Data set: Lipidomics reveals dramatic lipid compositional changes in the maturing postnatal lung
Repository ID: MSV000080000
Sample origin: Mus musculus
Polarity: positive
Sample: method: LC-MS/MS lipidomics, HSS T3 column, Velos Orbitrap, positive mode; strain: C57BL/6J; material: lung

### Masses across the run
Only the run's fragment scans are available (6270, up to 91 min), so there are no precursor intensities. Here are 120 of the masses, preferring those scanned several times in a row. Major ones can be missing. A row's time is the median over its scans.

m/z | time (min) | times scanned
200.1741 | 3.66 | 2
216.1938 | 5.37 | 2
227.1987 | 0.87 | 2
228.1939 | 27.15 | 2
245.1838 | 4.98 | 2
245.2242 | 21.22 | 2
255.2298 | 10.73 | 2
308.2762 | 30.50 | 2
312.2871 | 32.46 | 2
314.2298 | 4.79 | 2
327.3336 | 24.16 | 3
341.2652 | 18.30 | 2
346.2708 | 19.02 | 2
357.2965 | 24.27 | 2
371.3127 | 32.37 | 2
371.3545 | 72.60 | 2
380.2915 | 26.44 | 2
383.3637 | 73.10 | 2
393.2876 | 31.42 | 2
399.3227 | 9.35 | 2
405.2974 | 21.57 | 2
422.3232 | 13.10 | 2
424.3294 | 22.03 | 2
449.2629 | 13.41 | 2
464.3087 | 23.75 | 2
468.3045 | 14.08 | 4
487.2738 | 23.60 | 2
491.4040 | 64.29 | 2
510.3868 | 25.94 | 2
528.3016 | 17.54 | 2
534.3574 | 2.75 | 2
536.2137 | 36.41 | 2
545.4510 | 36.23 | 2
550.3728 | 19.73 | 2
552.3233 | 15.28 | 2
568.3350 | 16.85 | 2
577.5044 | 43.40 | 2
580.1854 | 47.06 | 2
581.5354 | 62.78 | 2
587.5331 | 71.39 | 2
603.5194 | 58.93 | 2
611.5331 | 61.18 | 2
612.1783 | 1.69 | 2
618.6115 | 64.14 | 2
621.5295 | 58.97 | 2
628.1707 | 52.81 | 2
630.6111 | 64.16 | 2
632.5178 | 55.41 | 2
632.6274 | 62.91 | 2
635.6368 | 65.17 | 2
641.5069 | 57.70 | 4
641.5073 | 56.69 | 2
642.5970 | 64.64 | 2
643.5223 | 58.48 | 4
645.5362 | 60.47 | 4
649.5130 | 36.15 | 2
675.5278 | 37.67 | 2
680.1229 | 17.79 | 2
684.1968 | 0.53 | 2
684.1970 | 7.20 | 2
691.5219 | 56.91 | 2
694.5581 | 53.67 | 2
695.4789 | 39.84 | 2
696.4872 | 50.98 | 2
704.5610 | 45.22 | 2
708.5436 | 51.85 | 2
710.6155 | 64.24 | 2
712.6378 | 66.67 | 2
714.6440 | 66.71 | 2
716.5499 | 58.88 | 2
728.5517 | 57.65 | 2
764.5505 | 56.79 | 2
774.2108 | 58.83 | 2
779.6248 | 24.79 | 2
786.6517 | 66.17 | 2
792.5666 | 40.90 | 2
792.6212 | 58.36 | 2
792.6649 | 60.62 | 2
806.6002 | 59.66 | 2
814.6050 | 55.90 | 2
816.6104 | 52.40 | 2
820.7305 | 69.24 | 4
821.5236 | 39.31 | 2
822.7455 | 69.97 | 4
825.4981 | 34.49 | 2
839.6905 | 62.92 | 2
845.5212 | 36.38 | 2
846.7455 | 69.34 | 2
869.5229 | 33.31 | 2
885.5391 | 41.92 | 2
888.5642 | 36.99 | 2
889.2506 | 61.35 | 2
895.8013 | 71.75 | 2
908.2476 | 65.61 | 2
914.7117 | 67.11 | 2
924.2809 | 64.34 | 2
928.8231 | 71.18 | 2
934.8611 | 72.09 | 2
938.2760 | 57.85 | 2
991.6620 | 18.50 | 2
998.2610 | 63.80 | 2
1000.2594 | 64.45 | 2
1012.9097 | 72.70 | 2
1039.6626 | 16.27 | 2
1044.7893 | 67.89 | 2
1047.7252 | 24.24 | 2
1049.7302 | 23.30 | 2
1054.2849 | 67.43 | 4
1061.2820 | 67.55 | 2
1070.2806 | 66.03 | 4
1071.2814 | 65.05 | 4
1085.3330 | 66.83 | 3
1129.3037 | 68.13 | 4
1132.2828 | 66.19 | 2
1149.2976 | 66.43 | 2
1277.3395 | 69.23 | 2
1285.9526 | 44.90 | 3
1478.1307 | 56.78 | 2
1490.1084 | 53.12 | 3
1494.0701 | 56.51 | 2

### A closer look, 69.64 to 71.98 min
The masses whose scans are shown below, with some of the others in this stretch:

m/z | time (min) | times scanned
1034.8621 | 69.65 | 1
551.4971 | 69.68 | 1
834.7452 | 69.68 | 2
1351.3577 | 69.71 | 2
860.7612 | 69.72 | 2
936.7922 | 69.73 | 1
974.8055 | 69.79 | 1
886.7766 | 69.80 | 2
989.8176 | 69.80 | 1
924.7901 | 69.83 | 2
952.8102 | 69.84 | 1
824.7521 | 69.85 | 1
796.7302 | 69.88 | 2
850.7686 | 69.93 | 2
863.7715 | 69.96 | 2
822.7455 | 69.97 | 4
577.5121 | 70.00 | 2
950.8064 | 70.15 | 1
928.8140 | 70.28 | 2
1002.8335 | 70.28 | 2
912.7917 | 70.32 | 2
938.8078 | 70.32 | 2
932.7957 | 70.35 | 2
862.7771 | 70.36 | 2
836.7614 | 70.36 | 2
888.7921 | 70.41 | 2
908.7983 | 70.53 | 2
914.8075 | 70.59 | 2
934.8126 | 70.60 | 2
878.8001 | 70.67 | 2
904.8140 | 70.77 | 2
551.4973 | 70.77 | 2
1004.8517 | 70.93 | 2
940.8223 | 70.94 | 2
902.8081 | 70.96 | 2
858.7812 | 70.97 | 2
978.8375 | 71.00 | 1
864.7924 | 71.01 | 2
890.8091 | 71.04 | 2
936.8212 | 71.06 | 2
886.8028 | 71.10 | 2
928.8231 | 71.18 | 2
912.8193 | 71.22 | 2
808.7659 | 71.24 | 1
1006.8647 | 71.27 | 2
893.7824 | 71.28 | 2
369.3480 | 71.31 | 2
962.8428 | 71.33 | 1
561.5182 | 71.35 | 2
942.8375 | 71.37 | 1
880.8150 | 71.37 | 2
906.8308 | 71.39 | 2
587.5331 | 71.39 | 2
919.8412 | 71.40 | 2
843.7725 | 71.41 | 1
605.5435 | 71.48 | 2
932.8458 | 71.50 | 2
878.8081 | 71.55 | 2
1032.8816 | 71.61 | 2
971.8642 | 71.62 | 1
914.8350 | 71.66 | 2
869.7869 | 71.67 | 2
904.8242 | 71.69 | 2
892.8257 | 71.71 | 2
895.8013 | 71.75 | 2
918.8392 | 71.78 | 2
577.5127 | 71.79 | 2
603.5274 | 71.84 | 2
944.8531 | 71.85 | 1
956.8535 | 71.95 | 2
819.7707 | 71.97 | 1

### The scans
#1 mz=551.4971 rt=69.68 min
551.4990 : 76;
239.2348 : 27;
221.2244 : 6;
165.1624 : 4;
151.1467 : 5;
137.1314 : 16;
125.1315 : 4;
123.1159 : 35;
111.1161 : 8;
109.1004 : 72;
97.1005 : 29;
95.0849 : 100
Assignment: The ion is C35H67O4+. Confidence 1.00.
Assigned peaks:
  551.4990 C35H67O4+ precursor
  239.2348 C16H31O+
  221.2244 C16H29+
  165.1624 C12H21+
  151.1467 C11H19+
  137.1314 C10H17+
  125.1315 C9H17+
  123.1159 C9H15+
  111.1161 C8H15+
  109.1004 C8H13+
  97.1005 C7H13+
  95.0849 C7H11+

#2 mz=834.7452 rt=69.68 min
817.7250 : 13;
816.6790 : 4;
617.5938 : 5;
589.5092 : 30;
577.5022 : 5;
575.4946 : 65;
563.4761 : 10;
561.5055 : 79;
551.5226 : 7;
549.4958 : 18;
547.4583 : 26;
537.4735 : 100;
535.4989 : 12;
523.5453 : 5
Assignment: The ion is C52H100NO6+.

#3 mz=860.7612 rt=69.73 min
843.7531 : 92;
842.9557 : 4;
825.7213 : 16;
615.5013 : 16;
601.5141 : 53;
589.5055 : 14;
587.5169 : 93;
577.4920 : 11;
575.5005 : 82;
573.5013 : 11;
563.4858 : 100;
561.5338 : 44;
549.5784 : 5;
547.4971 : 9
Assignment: The ion is C54H102NO6+.

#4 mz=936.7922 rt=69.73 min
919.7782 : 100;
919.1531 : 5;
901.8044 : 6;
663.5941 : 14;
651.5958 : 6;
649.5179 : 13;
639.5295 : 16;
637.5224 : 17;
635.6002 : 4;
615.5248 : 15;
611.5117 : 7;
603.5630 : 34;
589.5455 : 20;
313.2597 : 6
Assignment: Best ion formula, uncertain: C60H106NO6+.

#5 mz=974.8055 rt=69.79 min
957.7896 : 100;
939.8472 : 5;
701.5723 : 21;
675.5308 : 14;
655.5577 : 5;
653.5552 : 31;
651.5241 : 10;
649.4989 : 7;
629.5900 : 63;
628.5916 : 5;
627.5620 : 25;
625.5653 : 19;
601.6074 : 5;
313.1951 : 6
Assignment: Best ion formula, uncertain: C63H108NO6+. A better scan would help confirm this.

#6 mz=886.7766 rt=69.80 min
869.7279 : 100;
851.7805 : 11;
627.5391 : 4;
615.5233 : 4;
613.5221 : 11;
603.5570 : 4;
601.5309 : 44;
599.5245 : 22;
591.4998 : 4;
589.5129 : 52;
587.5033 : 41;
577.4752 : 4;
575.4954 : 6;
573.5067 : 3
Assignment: The ion is C56H104NO6+.

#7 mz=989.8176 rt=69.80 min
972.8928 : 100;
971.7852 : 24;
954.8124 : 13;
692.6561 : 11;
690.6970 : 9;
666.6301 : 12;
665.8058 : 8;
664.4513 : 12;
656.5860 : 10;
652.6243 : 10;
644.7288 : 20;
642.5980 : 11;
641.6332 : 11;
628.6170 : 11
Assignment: Best ion formula, uncertain: C63H109N2O6+. Another ion of the same compound would help confirm this.

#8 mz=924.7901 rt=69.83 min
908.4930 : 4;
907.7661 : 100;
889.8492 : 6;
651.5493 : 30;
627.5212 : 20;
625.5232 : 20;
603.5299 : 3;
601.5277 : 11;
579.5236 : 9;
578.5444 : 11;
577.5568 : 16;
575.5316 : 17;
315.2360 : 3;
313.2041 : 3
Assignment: Best ion formula, uncertain: C59H106NO6+.
Assigned peaks:
  907.7661 C59H103O6+ (NH3 lost)
  651.5493 C40H75O6+
  578.5444 C37H72NO3+

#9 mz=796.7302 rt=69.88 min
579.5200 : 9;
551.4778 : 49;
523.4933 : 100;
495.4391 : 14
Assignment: Best ion formula, uncertain: C49H98NO6+. Confidence 0.81. Class: Glycerolipids.

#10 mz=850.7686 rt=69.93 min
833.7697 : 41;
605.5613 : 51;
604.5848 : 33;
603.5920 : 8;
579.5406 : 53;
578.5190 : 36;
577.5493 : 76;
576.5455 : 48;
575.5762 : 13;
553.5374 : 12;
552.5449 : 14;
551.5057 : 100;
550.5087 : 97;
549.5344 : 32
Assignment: Best ion formula, uncertain: C53H102NO6+. The selected precursor is its M+2 isotope peak.

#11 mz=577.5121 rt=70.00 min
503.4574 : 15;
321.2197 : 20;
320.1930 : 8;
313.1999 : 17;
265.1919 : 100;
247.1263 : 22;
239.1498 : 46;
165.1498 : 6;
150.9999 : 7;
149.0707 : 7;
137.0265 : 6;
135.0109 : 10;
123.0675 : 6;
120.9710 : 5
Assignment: The ion is C37H69O4+. A better scan would help confirm this.

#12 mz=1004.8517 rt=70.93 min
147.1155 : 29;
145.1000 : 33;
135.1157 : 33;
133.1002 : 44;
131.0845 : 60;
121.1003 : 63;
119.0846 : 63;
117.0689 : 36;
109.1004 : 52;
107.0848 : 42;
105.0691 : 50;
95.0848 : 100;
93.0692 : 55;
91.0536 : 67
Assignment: C65H114NO6+; most likely C65H110O6 as [M+NH4]+. No structure assigned. Confidence 0.93. Class: Glycerolipids.
Assigned peaks:
  147.1155 C11H15+
  145.1000 C11H13+
  135.1157 C10H15+
  133.1002 C10H13+
  131.0845 C10H11+
  121.1003 C9H13+
  119.0846 C9H11+
  117.0689 C9H9+
  109.1004 C8H13+
  107.0848 C8H11+
  105.0691 C8H9+
  95.0848 C7H11+
  93.0692 C7H9+
  91.0536 C7H7+

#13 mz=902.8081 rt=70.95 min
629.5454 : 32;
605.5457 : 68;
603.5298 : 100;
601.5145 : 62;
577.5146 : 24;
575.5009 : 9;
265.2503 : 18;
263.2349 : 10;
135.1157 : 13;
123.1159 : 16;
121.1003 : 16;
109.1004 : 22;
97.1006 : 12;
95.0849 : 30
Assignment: Level 3: TG 54:3 | C57H104O6 | [M+NH4]+.
Assigned peaks:
  629.5454 C41H73O4+
  605.5457 C39H73O4+
  603.5298 C39H71O4+
  601.5145 C39H69O4+
  577.5146 C37H69O4+
  575.5009 C37H67O4+
  265.2503 C18H33O+
  263.2349 C18H31O+
  135.1157 C10H15+
  123.1159 C9H15+
  121.1003 C9H13+
  109.1004 C8H13+
  97.1006 C7H13+
  95.0849 C7H11+

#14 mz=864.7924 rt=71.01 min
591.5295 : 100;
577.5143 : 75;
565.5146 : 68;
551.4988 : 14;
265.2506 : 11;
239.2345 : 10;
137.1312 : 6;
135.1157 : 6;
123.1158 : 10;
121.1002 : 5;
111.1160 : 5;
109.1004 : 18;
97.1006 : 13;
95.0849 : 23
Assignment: Level 3: TG 51:1 | C54H102O6 | [M+NH4]+.
Assigned peaks:
  591.5295 C38H71O4+
  577.5143 C37H69O4+
  565.5146 C36H69O4+
  551.4988 C35H67O4+
  265.2506 C18H33O+
  239.2345 C16H31O+
  137.1312 C10H17+
  135.1157 C10H15+
  123.1158 C9H15+
  121.1002 C9H13+
  111.1160 C8H15+
  109.1004 C8H13+
  97.1006 C7H13+
  95.0849 C7H11+

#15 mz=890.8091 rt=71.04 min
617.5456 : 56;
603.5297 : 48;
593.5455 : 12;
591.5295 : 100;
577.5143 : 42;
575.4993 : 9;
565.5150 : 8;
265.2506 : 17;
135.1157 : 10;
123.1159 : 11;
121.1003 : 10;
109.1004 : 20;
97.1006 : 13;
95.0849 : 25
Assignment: triacylglycerol; TG 53:2; C56H104O6; [M+NH4]+.
Assigned peaks:
  617.5456 C40H73O4+
  603.5297 C39H71O4+
  593.5455 C38H73O4+
  591.5295 C38H71O4+
  577.5143 C37H69O4+
  575.4993 C37H67O4+
  565.5150 C36H69O4+
  265.2506 C18H33O+
  135.1157 C10H15+
  123.1159 C9H15+
  121.1003 C9H13+
  109.1004 C8H13+
  97.1006 C7H13+
  95.0849 C7H11+

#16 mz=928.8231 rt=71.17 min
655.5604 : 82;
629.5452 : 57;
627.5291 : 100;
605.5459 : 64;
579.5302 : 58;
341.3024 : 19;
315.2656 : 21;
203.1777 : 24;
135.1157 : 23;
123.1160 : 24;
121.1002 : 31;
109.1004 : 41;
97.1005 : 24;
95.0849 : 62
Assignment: triacylglycerol; TG 56:4; C59H106O6; [M+NH4]+.
Assigned peaks:
  655.5604 C43H75O4+
  629.5452 C41H73O4+
  627.5291 C41H71O4+
  605.5459 C39H73O4+
  579.5302 C37H71O4+
  341.3024 C21H41O3+
  315.2656 C22H35O+
  203.1777 C15H23+
  135.1157 C10H15+
  123.1160 C9H15+
  121.1002 C9H13+
  109.1004 C8H13+
  97.1005 C7H13+
  95.0849 C7H11+

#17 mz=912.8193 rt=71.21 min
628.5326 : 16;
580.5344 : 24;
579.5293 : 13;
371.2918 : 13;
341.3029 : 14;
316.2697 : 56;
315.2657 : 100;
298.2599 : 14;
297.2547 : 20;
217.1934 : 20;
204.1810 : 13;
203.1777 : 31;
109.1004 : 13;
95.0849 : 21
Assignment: Low-mass fragments fit 109.1004 C8H13+, 95.0849 C7H11+.

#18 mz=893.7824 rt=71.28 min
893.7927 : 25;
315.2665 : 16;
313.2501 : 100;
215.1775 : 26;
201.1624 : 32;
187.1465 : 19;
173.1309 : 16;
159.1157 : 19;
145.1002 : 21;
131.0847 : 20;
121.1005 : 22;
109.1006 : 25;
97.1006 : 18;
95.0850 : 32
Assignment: Low-mass fragments fit 173.1309 C13H17+, 159.1157 C12H15+, 145.1002 C11H13+, 131.0847 C10H11+, 121.1005 C9H13+, 109.1006 C8H13+, 97.1006 C7H13+, 95.0850 C7H11+.

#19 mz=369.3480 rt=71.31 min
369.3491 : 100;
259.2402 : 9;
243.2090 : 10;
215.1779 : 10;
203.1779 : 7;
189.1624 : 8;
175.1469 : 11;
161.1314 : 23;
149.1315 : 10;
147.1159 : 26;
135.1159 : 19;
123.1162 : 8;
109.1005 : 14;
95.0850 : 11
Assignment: The ion is C27H45+. Confidence 1.00. Class: Steroids and steroid derivatives.
Assigned peaks:
  369.3491 C27H45+ precursor
  259.2402 C19H31+ (C8H14 lost)
  243.2090 C18H27+ (C9H18 lost)
  215.1779 C16H23+ (C11H22 lost)
  203.1779 C15H23+ (C12H22 lost)
  189.1624 C14H21+ (C13H24 lost)
  175.1469 C13H19+ (C14H26 lost)
  161.1314 C12H17+
  149.1315 C11H17+
  147.1159 C11H15+
  135.1159 C10H15+
  123.1162 C9H15+
  109.1005 C8H13+
  95.0850 C7H11+

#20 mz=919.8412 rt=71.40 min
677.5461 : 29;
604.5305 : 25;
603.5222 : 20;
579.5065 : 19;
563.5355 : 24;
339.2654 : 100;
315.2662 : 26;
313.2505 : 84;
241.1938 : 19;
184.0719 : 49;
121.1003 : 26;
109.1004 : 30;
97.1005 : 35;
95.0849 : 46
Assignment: Low-mass fragments fit 121.1003 C9H13+, 109.1004 C8H13+, 97.1005 C7H13+, 95.0849 C7H11+.

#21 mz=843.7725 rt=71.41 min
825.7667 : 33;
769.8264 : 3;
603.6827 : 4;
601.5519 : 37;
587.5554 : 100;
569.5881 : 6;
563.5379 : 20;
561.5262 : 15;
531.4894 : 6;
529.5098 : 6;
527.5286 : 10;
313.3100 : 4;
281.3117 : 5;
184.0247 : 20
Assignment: Best ion formula, uncertain: C55H103O5+.
Assigned peaks:
  601.5519 C40H73O3+
  587.5554 C36H75O5+

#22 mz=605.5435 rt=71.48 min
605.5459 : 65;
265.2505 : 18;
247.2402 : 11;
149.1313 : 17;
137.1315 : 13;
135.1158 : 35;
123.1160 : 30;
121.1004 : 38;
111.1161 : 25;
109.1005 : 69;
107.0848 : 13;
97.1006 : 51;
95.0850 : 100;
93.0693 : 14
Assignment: The ion is C39H73O4+. Confidence 0.96. Class: Glycerolipids.
Assigned peaks:
  605.5459 C39H73O4+ precursor
  265.2505 C18H33O+
  247.2402 C18H31+
  149.1313 C11H17+
  137.1315 C10H17+
  135.1158 C10H15+
  123.1160 C9H15+
  121.1004 C9H13+
  111.1161 C8H15+
  109.1005 C8H13+
  107.0848 C8H11+
  97.1006 C7H13+
  95.0850 C7H11+
  93.0693 C7H9+

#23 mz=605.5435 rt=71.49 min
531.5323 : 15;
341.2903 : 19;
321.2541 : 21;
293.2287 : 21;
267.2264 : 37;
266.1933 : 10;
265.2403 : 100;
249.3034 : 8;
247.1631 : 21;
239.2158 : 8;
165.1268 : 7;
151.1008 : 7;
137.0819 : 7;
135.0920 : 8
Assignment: The ion is C39H73O4+. A better scan would help confirm this.

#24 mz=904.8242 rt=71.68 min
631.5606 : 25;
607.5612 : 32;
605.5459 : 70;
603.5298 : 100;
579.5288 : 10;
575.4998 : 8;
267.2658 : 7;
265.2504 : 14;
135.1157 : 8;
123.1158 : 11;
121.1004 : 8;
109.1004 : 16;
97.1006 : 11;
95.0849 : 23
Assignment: triacylglycerol; TG 54:2; C57H106O6; [M+NH4]+.
Assigned peaks:
  631.5606 C41H75O4+
  607.5612 C39H75O4+
  605.5459 C39H73O4+
  603.5298 C39H71O4+
  579.5288 C37H71O4+
  575.4998 C37H67O4+
  267.2658 C18H35O+
  265.2504 C18H33O+
  135.1157 C10H15+
  123.1158 C9H15+
  121.1004 C9H13+
  109.1004 C8H13+
  97.1006 C7H13+
  95.0849 C7H11+

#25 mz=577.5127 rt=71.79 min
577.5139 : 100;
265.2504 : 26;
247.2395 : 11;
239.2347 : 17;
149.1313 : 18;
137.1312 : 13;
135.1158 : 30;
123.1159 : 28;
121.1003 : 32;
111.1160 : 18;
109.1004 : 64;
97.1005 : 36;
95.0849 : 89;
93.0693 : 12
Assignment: C37H69O4+; most likely C37H70O5 as [M+H-H2O]+. No structure assigned. Confidence 0.95. Class: Glycerolipids.
Assigned peaks:
  577.5139 C37H69O4+ precursor
  265.2504 C18H33O+
  247.2395 C18H31+
  239.2347 C16H31O+
  149.1313 C11H17+
  137.1312 C10H17+
  135.1158 C10H15+
  123.1159 C9H15+
  121.1003 C9H13+
  111.1160 C8H15+
  109.1004 C8H13+
  97.1005 C7H13+
  95.0849 C7H11+
  93.0693 C7H9+

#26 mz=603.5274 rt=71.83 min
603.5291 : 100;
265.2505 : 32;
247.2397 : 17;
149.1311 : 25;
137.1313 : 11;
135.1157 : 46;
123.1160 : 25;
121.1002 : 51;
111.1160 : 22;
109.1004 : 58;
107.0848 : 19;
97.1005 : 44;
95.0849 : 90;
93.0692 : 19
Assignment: The ion is C39H71O4+. Confidence 1.00.
Assigned peaks:
  603.5291 C39H71O4+ precursor
  265.2505 C18H33O+
  247.2397 C18H31+
  149.1311 C11H17+
  137.1313 C10H17+
  135.1157 C10H15+
  123.1160 C9H15+
  121.1002 C9H13+
  111.1160 C8H15+
  109.1004 C8H13+
  107.0848 C8H11+
  97.1005 C7H13+
  95.0849 C7H11+
  93.0692 C7H9+

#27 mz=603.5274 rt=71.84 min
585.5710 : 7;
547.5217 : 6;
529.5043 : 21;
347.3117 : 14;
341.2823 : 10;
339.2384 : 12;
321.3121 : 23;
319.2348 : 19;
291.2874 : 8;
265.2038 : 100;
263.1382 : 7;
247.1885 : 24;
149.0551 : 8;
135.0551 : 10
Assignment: The ion is C39H71O4+. A better scan would help confirm this.

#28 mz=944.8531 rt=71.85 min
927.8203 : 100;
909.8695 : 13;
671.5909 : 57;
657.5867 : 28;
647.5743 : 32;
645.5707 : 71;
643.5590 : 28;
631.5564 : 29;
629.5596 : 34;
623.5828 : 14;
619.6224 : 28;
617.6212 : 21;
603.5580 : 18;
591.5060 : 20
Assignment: Best ion formula, uncertain: C60H114NO6+.

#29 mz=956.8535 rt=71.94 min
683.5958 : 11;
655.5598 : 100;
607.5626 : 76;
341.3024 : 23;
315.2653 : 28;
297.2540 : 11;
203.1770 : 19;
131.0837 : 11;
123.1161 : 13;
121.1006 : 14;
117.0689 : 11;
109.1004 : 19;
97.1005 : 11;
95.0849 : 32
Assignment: Lipid: TG 58:4 (C61H110O6, [M+NH4]+).
Assigned peaks:
  655.5598 C43H75O4+
  607.5626 C39H75O4+
  341.3024 C21H41O3+
  315.2653 C22H35O+
  203.1770 C15H23+
  131.0837 C10H11+
  123.1161 C9H15+
  121.1006 C9H13+
  117.0689 C9H9+
  109.1004 C8H13+
  97.1005 C7H13+
  95.0849 C7H11+

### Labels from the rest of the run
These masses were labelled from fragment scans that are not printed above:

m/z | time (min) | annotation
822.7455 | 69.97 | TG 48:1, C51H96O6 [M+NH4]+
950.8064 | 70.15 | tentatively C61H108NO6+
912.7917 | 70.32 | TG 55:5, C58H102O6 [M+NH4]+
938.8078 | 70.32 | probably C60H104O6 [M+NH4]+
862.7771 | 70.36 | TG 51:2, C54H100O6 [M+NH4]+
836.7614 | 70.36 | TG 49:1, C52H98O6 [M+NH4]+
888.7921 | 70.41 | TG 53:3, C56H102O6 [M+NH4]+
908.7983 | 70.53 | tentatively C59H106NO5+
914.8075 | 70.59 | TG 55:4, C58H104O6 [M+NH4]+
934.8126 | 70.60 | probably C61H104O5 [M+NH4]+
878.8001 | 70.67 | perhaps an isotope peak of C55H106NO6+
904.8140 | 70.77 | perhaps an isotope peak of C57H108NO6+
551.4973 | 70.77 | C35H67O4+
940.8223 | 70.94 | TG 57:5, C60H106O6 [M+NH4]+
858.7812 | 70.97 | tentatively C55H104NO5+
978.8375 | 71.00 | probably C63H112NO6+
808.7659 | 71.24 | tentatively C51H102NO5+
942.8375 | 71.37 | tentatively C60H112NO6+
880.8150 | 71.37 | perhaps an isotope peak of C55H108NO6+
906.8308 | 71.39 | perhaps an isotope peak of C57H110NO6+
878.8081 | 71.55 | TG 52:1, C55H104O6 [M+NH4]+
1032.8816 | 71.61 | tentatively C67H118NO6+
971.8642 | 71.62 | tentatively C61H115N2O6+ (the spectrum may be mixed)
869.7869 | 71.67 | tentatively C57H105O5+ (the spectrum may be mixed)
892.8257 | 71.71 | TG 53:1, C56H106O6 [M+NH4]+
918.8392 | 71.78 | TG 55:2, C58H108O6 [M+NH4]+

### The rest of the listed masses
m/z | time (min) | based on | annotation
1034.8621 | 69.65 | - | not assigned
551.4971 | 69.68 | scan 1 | C35H67O4+
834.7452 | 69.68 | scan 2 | probably C52H100NO6+
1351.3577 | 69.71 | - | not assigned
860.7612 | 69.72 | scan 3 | probably C54H102NO6+
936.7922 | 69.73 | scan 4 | tentatively C60H106NO6+
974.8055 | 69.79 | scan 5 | tentatively C63H108NO6+
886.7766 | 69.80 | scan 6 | probably C56H104NO6+
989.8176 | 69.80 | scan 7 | tentatively C63H109N2O6+
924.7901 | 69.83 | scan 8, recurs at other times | tentatively C59H106NO6+ (perhaps background, or a peak's tail)
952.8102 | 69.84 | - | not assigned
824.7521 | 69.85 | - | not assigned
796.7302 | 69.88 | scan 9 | tentatively C49H98NO6+
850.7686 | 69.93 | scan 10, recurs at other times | perhaps an isotope peak of C53H102NO6+ (perhaps background, or a peak's tail)
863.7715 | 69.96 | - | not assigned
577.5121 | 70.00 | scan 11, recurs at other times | probably C37H69O4+ (perhaps background, or a peak's tail)
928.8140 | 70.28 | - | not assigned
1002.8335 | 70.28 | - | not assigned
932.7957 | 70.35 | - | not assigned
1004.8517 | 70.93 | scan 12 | probably C65H110O6 [M+NH4]+
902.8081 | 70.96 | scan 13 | TG 54:3, C57H104O6 [M+NH4]+
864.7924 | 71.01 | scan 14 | TG 51:1, C54H102O6 [M+NH4]+
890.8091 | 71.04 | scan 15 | TG 53:2, C56H104O6 [M+NH4]+
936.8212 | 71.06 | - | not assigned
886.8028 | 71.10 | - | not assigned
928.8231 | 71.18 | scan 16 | TG 56:4, C59H106O6 [M+NH4]+
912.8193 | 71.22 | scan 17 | not assigned
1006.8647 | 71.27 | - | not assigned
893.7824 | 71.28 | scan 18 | not assigned
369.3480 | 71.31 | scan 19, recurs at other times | C27H45+ (perhaps background, or a peak's tail)
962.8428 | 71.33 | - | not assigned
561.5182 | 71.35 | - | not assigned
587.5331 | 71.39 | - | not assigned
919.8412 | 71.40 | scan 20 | not assigned
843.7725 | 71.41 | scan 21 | tentatively C55H103O5+
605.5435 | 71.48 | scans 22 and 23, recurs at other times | C39H73O4+ (perhaps background, or a peak's tail)
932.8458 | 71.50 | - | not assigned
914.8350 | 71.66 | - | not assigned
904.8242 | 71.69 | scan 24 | TG 54:2, C57H106O6 [M+NH4]+
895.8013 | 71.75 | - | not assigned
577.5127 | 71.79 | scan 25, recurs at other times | probably C37H70O5 [M+H-H2O]+ (perhaps background, or a peak's tail)
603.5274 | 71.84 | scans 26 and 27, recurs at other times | C39H71O4+ (perhaps background, or a peak's tail)
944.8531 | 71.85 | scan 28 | tentatively C60H114NO6+
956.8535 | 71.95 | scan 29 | TG 58:4, C61H110O6 [M+NH4]+
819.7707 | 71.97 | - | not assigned